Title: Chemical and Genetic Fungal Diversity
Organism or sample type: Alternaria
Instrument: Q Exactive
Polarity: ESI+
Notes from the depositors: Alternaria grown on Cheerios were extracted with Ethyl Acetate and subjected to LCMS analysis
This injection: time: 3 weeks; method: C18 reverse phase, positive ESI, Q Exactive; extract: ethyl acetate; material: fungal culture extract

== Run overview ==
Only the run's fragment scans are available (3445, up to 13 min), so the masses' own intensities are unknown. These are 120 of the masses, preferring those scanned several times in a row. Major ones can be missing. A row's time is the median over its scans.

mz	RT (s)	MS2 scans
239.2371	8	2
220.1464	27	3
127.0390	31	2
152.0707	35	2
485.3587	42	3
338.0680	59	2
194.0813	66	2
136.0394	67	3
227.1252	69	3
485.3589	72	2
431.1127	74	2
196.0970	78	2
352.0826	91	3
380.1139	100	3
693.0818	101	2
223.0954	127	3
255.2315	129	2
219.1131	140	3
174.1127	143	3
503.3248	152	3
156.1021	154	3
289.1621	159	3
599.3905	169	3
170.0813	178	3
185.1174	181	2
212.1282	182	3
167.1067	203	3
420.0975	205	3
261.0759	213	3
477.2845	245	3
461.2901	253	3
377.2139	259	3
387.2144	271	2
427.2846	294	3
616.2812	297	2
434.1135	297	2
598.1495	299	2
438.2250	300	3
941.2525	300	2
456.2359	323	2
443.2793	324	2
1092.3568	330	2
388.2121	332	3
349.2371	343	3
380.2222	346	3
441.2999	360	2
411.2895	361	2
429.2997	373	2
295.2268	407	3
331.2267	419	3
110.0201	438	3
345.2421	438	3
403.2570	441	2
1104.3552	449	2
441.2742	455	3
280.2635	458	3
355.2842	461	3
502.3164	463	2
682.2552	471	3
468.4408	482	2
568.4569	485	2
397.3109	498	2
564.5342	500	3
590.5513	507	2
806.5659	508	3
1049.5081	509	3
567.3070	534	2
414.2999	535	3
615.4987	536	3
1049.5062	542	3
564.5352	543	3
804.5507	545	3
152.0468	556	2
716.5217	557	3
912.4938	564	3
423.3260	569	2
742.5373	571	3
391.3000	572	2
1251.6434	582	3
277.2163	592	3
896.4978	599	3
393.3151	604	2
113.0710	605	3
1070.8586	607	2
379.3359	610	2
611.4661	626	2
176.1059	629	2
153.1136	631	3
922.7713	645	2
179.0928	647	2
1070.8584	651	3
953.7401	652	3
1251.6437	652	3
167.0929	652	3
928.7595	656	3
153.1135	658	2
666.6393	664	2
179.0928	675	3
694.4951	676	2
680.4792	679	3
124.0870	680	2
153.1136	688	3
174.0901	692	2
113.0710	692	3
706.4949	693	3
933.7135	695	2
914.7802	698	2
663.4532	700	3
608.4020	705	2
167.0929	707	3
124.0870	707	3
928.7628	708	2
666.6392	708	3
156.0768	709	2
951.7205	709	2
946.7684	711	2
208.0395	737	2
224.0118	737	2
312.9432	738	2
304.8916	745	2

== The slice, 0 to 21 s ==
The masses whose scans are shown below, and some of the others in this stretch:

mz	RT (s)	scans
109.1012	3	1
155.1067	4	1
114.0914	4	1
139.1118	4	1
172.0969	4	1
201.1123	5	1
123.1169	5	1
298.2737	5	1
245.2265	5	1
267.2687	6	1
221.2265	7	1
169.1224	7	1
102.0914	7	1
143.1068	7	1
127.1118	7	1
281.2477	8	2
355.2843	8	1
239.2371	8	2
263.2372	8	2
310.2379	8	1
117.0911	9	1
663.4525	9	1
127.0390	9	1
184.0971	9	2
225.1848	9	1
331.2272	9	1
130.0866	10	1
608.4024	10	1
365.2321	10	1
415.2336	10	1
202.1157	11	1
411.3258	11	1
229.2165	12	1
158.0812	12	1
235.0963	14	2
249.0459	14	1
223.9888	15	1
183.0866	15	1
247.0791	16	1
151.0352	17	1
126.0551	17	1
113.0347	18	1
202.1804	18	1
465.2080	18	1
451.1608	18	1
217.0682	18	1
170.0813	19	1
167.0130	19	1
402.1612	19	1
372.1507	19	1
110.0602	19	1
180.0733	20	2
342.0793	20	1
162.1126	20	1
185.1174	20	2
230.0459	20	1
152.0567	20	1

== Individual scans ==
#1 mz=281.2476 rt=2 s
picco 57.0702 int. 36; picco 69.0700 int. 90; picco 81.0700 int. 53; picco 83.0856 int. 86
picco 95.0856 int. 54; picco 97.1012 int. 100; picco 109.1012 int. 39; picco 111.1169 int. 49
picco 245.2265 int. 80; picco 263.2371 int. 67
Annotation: Ion formula C18H33O2+; adduct and structure open. Likely class: Fatty Acyls.
Annotated peaks: 57.0702: C4H9+ | 69.0700: C5H9+ | 81.0700: C6H9+ | 83.0856: C6H11+ | 95.0856: C7H11+ | 97.1012: C7H13+ | 109.1012: C8H13+ | 111.1169: C8H15+ | 245.2265: C18H29+ (2 H2O lost) | 263.2371: C18H31O+ (H2O lost)

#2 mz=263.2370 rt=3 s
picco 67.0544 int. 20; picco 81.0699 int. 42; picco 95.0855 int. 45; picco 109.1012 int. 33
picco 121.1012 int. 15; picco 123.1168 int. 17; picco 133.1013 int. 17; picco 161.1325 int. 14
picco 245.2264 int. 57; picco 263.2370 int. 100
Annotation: Ion formula C18H31O+; adduct and structure open. Likely class: Fatty Acyls.
Annotated peaks: 67.0544: C5H7+ | 81.0699: C6H9+ | 95.0855: C7H11+ | 109.1012: C8H13+ | 121.1012: C9H13+ | 123.1168: C9H15+ | 133.1013: C10H13+ | 161.1325: C12H17+ | 245.2264: C18H29+ (H2O lost) | 263.2370: C18H31O+ precursor

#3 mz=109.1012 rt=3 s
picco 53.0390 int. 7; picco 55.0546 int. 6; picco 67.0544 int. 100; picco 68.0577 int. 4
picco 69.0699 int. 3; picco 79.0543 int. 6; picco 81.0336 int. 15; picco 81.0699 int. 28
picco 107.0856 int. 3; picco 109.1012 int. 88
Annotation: Ion formula C8H13+; adduct and structure open.
Annotated peaks: 53.0390: C4H5+ (C4H8 lost) | 55.0546: C4H7+ (C4H6 lost) | 67.0544: C5H7+ (C3H6 lost) | 79.0543: C6H7+ (C2H6 lost) | 81.0699: C6H9+ (C2H4 lost) | 109.1012: C8H13+ precursor

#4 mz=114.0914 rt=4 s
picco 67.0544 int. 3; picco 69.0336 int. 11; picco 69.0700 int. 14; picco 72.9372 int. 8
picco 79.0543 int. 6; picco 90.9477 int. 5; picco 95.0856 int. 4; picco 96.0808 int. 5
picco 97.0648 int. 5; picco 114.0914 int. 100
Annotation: Ion formula C6H12NO+; adduct and structure open.
Annotated peaks: 67.0544: C5H7+ (CH5NO lost) | 69.0336: C4H5O+ (C2H7N lost) | 69.0700: C5H9+ (CH3NO lost) | 79.0543: C6H7+ (H2O + NH3 lost) | 96.0808: C6H10N+ (H2O lost) | 97.0648: C6H9O+ (NH3 lost) | 114.0914: C6H12NO+ precursor

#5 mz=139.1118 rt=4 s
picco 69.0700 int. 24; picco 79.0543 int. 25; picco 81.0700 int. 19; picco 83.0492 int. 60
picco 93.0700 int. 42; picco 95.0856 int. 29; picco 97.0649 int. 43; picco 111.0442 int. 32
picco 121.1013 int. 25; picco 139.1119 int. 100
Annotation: Ion formula C9H15O+; adduct and structure open.
Annotated peaks: 69.0700: C5H9+ (C4H6O lost) | 79.0543: C6H7+ (C3H8O lost) | 81.0700: C6H9+ (C3H6O lost) | 83.0492: C5H7O+ (C4H8 lost) | 93.0700: C7H9+ (C2H6O lost) | 95.0856: C7H11+ (C2H4O lost) | 97.0649: C6H9O+ (C3H6 lost) | 121.1013: C9H13+ (H2O lost) | 139.1119: C9H15O+ precursor

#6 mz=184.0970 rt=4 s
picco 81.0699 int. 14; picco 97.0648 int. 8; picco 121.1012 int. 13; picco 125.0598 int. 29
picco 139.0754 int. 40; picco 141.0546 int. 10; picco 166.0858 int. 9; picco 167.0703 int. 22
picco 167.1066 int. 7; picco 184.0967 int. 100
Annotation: Ion formula C9H14NO3+; adduct and structure open.
Annotated peaks: 81.0699: C6H9+ | 97.0648: C6H9O+ (C3H5NO2 lost) | 125.0598: C7H9O2+ (C2H5NO lost) | 139.0754: C8H11O2+ (CH3NO lost) | 141.0546: C7H9O3+ (C2H5N lost) | 166.0858: C9H12NO2+ (H2O lost) | 167.0703: C9H11O3+ (NH3 lost) | 184.0967: C9H14NO3+ precursor

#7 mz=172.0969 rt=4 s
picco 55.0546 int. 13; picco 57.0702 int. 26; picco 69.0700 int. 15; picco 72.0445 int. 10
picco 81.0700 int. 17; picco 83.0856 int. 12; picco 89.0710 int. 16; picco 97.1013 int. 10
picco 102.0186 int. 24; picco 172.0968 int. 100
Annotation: C8H14NO3+; most likely C8H13NO3 as [M+H]+. No structure assigned.
Annotated peaks: 55.0546: C4H7+ | 57.0702: C4H9+ | 69.0700: C5H9+ | 72.0445: C3H6NO+ | 81.0700: C6H9+ (C2H5NO3 lost) | 83.0856: C6H11+ (C2H3NO3 lost) | 97.1013: C7H13+ (CHNO3 lost) | 102.0186: C3H4NO3+ (C5H10 lost) | 172.0968: C8H14NO3+ precursor

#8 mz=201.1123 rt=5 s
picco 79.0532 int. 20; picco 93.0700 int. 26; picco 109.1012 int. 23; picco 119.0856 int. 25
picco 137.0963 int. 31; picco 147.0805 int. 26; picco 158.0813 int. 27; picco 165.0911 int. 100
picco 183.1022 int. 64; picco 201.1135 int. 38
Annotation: Ion formula C10H17O4+; adduct and structure open.
Annotated peaks: 93.0700: C7H9+ | 109.1012: C8H13+ (C2H4O4 lost) | 119.0856: C9H11+ | 137.0963: C9H13O+ (CH2O2 + H2O lost) | 147.0805: C10H11O+ (3 H2O lost) | 165.0911: C10H13O2+ (2 H2O lost) | 183.1022: C10H15O3+ (H2O lost) | 201.1135: C10H17O4+ precursor

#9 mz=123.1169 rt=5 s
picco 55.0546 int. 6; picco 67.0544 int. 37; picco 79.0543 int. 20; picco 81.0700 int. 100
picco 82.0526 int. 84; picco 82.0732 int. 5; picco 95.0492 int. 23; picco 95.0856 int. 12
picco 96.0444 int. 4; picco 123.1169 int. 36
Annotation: Ion formula C9H15+; adduct and structure open.
Annotated peaks: 55.0546: C4H7+ (C5H8 lost) | 67.0544: C5H7+ (C4H8 lost) | 79.0543: C6H7+ (C3H8 lost) | 81.0700: C6H9+ (C3H6 lost) | 95.0856: C7H11+ (C2H4 lost) | 123.1169: C9H15+ precursor

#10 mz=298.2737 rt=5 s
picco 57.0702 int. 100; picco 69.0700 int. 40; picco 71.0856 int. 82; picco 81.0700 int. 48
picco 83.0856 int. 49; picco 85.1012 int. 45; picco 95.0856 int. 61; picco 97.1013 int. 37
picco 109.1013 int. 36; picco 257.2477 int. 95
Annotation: Ion formula C18H36NO2+; adduct and structure open.
Annotated peaks: 57.0702: C4H9+ | 69.0700: C5H9+ | 71.0856: C5H11+ | 81.0700: C6H9+ | 83.0856: C6H11+ | 85.1012: C6H13+ | 95.0856: C7H11+ | 97.1013: C7H13+ | 109.1013: C8H13+ | 257.2477: C16H33O2+ (C2H3N lost)

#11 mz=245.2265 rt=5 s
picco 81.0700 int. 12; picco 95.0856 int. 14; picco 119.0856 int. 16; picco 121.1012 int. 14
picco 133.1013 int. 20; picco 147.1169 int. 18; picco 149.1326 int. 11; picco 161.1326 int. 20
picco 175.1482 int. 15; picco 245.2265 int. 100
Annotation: The ion is best explained as C18H29+.
Annotated peaks: 81.0700: C6H9+ | 95.0856: C7H11+ | 119.0856: C9H11+ | 121.1012: C9H13+ | 133.1013: C10H13+ | 147.1169: C11H15+ (C7H14 lost) | 149.1326: C11H17+ (C7H12 lost) | 161.1326: C12H17+ (C6H12 lost) | 175.1482: C13H19+ (C5H10 lost) | 245.2265: C18H29+ precursor

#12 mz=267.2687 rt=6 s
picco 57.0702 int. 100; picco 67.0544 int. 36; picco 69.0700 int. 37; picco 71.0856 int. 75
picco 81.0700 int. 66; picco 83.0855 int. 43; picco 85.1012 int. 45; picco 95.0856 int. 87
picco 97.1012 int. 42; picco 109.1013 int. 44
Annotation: Ion formula C18H35O+; adduct and structure open.
Annotated peaks: 57.0702: C4H9+ | 67.0544: C5H7+ | 69.0700: C5H9+ | 71.0856: C5H11+ | 81.0700: C6H9+ | 83.0855: C6H11+ | 85.1012: C6H13+ | 95.0856: C7H11+ | 97.1012: C7H13+ | 109.1013: C8H13+

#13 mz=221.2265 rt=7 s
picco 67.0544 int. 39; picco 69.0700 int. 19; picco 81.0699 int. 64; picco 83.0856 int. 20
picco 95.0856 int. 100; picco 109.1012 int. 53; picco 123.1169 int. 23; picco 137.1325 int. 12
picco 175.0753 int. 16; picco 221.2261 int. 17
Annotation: Ion formula C16H29+; adduct and structure open.
Possible structures for C16H30O [M+H-H2O]+ (probability): hexadeca-1,3-dien-6-ol, C=CC=CCC(O)CCCCCCCCCC (0.05) | other (0.95)
Annotated peaks: 67.0544: C5H7+ | 69.0700: C5H9+ | 81.0699: C6H9+ | 83.0856: C6H11+ | 95.0856: C7H11+ | 109.1012: C8H13+ | 123.1169: C9H15+ (C7H14 lost) | 137.1325: C10H17+ (C6H12 lost) | 221.2261: C16H29+ precursor

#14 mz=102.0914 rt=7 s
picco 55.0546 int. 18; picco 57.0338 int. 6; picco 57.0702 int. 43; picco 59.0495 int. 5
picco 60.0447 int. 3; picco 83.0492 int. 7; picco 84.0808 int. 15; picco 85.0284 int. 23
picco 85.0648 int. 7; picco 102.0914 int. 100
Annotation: Ion formula C5H12NO+; adduct and structure open.
Annotated peaks: 55.0546: C4H7+ (CH5NO lost) | 57.0338: C3H5O+ (C2H7N lost) | 57.0702: C4H9+ (CH3NO lost) | 59.0495: C3H7O+ (C2H5N lost) | 60.0447: C2H6NO+ (C3H6 lost) | 84.0808: C5H10N+ (H2O lost) | 85.0648: C5H9O+ (NH3 lost) | 102.0914: C5H12NO+ precursor

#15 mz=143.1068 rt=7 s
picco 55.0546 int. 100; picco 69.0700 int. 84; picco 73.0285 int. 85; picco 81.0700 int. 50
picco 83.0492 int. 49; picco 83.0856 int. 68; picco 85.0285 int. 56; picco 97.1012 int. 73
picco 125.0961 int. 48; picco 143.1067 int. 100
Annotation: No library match. No formula scored well. Mass differences fit H2O to 125.0961, CH2O2 to 97.1012, C2H4O2 to 83.0856. Fragments with one fitting formula: 125.0961 C8H13O+, 97.1012 C7H13+, 85.0285 C4H5O2+, 83.0856 C6H11+, 83.0492 C5H7O+, 81.0700 C6H9+, 73.0285 C3H5O2+, 69.0700 C5H9+, 55.0546 C4H7+.

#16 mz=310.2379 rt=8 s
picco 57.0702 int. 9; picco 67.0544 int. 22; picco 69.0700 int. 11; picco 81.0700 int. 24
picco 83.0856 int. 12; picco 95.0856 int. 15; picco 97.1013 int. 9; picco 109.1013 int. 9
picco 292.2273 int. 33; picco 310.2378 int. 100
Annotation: Ion formula C18H32NO3+; adduct and structure open.
Annotated peaks: 57.0702: C4H9+ | 67.0544: C5H7+ | 69.0700: C5H9+ | 81.0700: C6H9+ | 83.0856: C6H11+ | 95.0856: C7H11+ | 97.1013: C7H13+ | 109.1013: C8H13+ | 292.2273: C18H30NO2+ (H2O lost) | 310.2378: C18H32NO3+ precursor

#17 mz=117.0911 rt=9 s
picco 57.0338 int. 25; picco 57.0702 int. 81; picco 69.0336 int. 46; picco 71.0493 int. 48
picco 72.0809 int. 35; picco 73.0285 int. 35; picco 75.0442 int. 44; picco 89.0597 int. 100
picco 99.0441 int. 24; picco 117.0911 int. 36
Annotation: C6H13O2+; most likely C6H12O2 as [M+H]+. No structure assigned.
Possible structures for C6H12O2 [M+H]+ (probability): hexanoate, CCCCCC(=O)O (0.36) | 2-Methylvaleric Acid, CCCC(C)C(=O)O (0.11) | 4-Methylvaleric acid, CC(C)CCC(=O)O (0.05) | 2-ethylbutyric acid, CCC(CC)C(=O)O (0.04) | other (0.44)
Annotated peaks: 57.0338: C3H5O+ (C3H8O lost) | 57.0702: C4H9+ (C2H4O2 lost) | 69.0336: C4H5O+ | 71.0493: C4H7O+ (C2H6O lost) | 73.0285: C3H5O2+ (C3H8 lost) | 75.0442: C3H7O2+ (C3H6 lost) | 89.0597: C4H9O2+ (C2H4 lost) | 117.0911: C6H13O2+ precursor

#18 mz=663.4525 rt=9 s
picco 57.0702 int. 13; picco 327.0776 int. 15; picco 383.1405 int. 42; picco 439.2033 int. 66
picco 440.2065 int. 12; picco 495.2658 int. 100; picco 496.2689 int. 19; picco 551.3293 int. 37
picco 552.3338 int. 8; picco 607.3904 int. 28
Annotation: Level 2: Tris(2,4-di-tert-butylphenyl)phosphate | C42H63O4P | [M+H]+ | CC(C)(C)c1ccc(OP(=O)(Oc2ccc(C(C)(C)C)cc2C(C)(C)C)Oc2ccc(C(C)(C)C)cc2C(C)(C)C)c(C(C)(C)C)c1.
Annotated peaks: 327.0776: C18H16O4P+ | 383.1405: C22H24O4P+ | 439.2033: C26H32O4P+ | 495.2658: C30H40O4P+ | 551.3293: C34H48O4P+ | 607.3904: C38H56O4P+ (C4H8 lost)

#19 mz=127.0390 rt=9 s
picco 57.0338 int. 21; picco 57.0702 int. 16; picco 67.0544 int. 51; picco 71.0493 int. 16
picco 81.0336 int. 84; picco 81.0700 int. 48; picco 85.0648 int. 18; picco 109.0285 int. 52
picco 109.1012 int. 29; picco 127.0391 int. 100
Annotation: Ion formula C6H7O3+; adduct and structure open.
Annotated peaks: 57.0338: C3H5O+ (C3H2O2 lost) | 71.0493: C4H7O+ (C2O2 lost) | 81.0336: C5H5O+ (CH2O2 lost) | 109.0285: C6H5O2+ (H2O lost) | 127.0391: C6H7O3+ precursor

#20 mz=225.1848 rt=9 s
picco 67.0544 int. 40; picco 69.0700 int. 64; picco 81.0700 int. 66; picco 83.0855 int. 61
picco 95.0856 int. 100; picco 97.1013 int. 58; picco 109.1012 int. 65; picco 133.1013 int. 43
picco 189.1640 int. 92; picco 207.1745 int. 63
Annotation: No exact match. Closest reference: 16-hydroxypalmitic acid, O=C(O)CCCCCCCCCCCCCCCO ([M+H-H2O]+ 255.2319), shifted by -30.0470 (-C2H6). That gives C14H25O2+. The link is tentative.
Annotated peaks: 67.0544: C5H7+ | 69.0700: C5H9+ | 81.0700: C6H9+ | 83.0855: C6H11+ | 95.0856: C7H11+ | 97.1013: C7H13+ | 109.1012: C8H13+ | 189.1640: C14H21+ (2 H2O lost) | 207.1745: C14H23O+ (H2O lost)

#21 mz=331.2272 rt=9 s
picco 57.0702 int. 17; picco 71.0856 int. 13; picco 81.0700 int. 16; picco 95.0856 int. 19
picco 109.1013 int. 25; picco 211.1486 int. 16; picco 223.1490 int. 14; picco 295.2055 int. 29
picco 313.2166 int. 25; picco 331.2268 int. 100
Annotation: Ion formula C21H31O3+; adduct and structure open.
Annotated peaks: 57.0702: C4H9+ | 71.0856: C5H11+ | 81.0700: C6H9+ | 95.0856: C7H11+ | 109.1013: C8H13+ | 211.1486: C16H19+ | 295.2055: C21H27O+ (2 H2O lost) | 313.2166: C21H29O2+ (H2O lost) | 331.2268: C21H31O3+ precursor

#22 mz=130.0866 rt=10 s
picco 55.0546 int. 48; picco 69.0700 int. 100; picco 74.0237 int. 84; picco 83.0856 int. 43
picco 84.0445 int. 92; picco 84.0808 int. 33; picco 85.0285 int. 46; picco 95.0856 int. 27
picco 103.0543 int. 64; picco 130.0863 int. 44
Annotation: Ion formula C6H12NO2+; adduct and structure open.
Annotated peaks: 55.0546: C4H7+ (C2H5NO2 lost) | 69.0700: C5H9+ (CH3NO2 lost) | 74.0237: C2H4NO2+ (C4H8 lost) | 84.0445: C4H6NO+ (C2H6O lost) | 84.0808: C5H10N+ (CH2O2 lost) | 85.0285: C4H5O2+ (C2H7N lost) | 130.0863: C6H12NO2+ precursor

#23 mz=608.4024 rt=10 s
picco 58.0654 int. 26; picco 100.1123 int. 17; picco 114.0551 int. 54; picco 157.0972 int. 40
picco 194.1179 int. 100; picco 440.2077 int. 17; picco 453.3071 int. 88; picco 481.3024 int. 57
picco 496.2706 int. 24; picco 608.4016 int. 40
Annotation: C31H54N5O7+; most likely C31H53N5O7 as [M+H]+. No structure assigned. Likely class: Peptidomimetics.
Possible structures for C31H53N5O7 [M+H]+ (probability): CCC(C)C1NC(=O)C2CCCN2C(=O)C(C(C)CC)OC(=O)CCNC(=O)C(C)N(C)C(=O)C(C(C)CC)N(C)C1=O (0.07) | CCC(C)C1N=C(O)C2CCCN2C(=O)C(CC(C)C)OC(=O)CCN=C(O)C(C)N(C)C(=O)C(C(C)CC)N(C)C1=O (0.06) | other (0.87)
Annotated peaks: 58.0654: C3H8N+ | 100.1123: C6H14N+ | 114.0551: C5H8NO2+ | 157.0972: C7H13N2O2+ | 194.1179: C11H16NO2+ | 453.3071: C23H41N4O5+ | 481.3024: C24H41N4O6+ | 608.4016: C31H54N5O7+ precursor

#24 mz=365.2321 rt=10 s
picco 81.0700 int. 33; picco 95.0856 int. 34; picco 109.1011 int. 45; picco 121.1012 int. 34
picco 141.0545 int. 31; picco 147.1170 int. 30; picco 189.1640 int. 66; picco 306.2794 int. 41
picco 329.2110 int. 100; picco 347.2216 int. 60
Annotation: Ion formula C21H33O5+; adduct and structure open.
Annotated peaks: 81.0700: C6H9+ | 95.0856: C7H11+ | 109.1011: C8H13+ | 121.1012: C9H13+ | 141.0545: C7H9O3+ | 147.1170: C11H15+ | 189.1640: C14H21+ | 329.2110: C21H29O3+ (2 H2O lost) | 347.2216: C21H31O4+ (H2O lost)

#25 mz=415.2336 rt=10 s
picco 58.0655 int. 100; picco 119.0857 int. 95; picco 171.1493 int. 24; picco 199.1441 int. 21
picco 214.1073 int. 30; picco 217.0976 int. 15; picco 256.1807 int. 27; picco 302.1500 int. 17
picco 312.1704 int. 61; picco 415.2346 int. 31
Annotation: Tentatively Tentoxin, CC(C)CC1NC(=O)C(C)N(C)C(=O)CNC(=O)C(=Cc2ccccc2)N(C)C1=O or a related isomer (C22H30N4O4, [M+H]+). Likely class: Carboxylic acids and derivatives.
Annotated peaks: 58.0655: C3H8N+ | 119.0857: C9H11+ | 171.1493: C9H19N2O+ | 199.1441: C10H19N2O2+ | 214.1073: C10H16NO4+ | 217.0976: C12H13N2O2+ | 256.1807: C16H22N3+ | 302.1500: C16H20N3O3+ | 312.1704: C18H22N3O2+ | 415.2346: C22H31N4O4+ precursor

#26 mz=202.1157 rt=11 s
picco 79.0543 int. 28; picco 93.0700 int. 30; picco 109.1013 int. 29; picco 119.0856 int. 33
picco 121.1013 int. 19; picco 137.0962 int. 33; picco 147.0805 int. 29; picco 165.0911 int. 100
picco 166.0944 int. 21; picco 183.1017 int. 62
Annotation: C10H17O4+; most likely C10H16O4 as [M+H]+. No structure assigned. The selected precursor is its M+1 isotope peak.

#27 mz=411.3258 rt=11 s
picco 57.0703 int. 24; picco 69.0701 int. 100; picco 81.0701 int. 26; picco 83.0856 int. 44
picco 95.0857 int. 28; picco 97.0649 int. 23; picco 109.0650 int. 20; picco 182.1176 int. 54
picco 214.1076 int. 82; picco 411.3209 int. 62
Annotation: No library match. No formula scored well. Fragments with one fitting formula: 109.0650 C7H9O+, 97.0649 C6H9O+, 95.0857 C7H11+, 83.0856 C6H11+, 81.0701 C6H9+, 69.0701 C5H9+, 57.0703 C4H9+.

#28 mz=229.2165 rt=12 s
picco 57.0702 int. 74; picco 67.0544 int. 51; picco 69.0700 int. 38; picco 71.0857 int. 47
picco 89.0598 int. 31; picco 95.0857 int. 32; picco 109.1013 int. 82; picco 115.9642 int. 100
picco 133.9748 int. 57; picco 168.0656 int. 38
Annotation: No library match. No formula scored well. Fragments with one fitting formula: 89.0598 C4H9O2+, 71.0857 C5H11+, 69.0700 C5H9+, 57.0702 C4H9+. Commonly read as 89.0598 (polyethylene glycol unit), though other structures fit.

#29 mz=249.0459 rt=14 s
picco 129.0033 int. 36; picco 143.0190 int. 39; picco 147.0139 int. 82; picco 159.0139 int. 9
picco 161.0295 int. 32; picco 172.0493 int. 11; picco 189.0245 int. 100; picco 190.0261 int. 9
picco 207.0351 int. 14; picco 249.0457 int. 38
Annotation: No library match. No formula scored well. Mass differences fit C2H2O to 207.0351, C2H4O2 to 189.0245.

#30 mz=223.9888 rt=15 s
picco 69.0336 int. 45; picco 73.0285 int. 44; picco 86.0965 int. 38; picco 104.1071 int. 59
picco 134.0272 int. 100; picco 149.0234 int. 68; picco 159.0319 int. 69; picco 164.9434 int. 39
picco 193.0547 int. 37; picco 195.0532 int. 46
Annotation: Likely inorganic or metal-containing ion. A better scan would help confirm this.

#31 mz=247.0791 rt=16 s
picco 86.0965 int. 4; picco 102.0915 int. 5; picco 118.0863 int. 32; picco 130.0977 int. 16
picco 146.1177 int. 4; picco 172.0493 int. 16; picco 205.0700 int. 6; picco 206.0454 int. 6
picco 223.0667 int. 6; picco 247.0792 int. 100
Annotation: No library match. No formula scored well.

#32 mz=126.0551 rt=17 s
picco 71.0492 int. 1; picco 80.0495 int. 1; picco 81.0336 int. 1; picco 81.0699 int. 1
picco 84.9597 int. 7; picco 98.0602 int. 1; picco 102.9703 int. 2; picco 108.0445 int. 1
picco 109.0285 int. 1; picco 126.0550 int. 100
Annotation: Ion formula C6H8NO2+; adduct and structure open. May be an in-source fragment.

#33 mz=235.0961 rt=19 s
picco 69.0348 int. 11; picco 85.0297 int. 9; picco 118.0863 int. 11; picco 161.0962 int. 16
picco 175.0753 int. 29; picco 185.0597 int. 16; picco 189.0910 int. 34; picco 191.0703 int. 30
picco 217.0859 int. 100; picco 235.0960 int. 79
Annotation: C13H15O4+; most likely C13H14O4 as [M+H]+. No structure assigned.
Annotated peaks: 161.0962: C11H13O+ (C2H2O3 lost) | 175.0753: C11H11O2+ (C2H4O2 lost) | 185.0597: C12H9O2+ | 189.0910: C12H13O2+ (CH2O2 lost) | 191.0703: C11H11O3+ (C2H4O lost) | 217.0859: C13H13O3+ (H2O lost) | 235.0960: C13H15O4+ precursor

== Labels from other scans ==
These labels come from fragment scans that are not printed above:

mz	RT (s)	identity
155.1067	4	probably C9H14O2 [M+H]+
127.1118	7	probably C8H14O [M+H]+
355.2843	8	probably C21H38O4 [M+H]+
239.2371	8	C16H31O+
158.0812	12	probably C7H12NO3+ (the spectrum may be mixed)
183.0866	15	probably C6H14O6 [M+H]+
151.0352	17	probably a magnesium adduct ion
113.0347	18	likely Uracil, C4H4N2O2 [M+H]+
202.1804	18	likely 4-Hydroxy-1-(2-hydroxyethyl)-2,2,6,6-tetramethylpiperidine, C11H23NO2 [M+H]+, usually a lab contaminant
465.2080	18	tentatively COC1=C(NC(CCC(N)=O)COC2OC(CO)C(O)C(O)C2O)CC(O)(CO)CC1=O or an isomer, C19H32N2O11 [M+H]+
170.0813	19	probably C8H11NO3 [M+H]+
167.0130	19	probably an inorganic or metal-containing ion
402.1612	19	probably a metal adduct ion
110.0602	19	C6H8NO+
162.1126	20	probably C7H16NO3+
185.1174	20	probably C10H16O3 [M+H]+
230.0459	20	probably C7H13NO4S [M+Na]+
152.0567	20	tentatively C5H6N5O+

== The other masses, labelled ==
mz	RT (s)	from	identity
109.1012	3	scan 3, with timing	probably [M+H-H2O]+ of the molecule that gives 127.1118 (C8H14O)
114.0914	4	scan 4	C6H12NO+
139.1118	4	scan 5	C9H15O+
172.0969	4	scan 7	probably C8H13NO3 [M+H]+
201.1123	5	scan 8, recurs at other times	C10H17O4+ (perhaps background, or a peak's tail)
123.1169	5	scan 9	C9H15+
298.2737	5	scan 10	C18H36NO2+
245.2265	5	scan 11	C18H29+
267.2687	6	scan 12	C18H35O+
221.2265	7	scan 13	C16H29+
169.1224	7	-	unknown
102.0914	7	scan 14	C5H12NO+
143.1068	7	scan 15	unknown
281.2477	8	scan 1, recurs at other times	C18H33O2+ (perhaps background, or a peak's tail)
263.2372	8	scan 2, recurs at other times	C18H31O+ (perhaps background, or a peak's tail)
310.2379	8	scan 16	C18H32NO3+
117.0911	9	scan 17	probably C6H12O2 [M+H]+
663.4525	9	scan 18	putatively Tris(2,4-di-tert-butylphenyl)phosphate, C42H63O4P [M+H]+, usually a lab contaminant
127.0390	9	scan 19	C6H7O3+
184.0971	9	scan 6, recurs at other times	C9H14NO3+ (perhaps background, or a peak's tail)
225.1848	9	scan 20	C14H25O2+
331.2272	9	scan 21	C21H31O3+
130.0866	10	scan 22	C6H12NO2+
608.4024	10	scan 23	probably C31H53N5O7 [M+H]+
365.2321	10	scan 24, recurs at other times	C21H33O5+ (perhaps background, or a peak's tail)
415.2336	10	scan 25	tentatively Tentoxin or an isomer, C22H30N4O4 [M+H]+
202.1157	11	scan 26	perhaps an isotope peak of C10H17O4+
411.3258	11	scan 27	unknown
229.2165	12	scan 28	unknown
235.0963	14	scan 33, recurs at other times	probably C13H14O4 [M+H]+ (perhaps background, or a peak's tail)
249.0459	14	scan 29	unknown
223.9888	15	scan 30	probably an inorganic or metal-containing ion
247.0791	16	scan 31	unknown
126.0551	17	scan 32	probably C6H8NO2+
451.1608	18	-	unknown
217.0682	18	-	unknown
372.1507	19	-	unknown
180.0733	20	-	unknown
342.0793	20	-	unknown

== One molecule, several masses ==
- At 7 s, 2 masses probably come from one molecule, C8H14O: 127.1118 [M+H]+ and 109.1012 [M+H-H2O]+.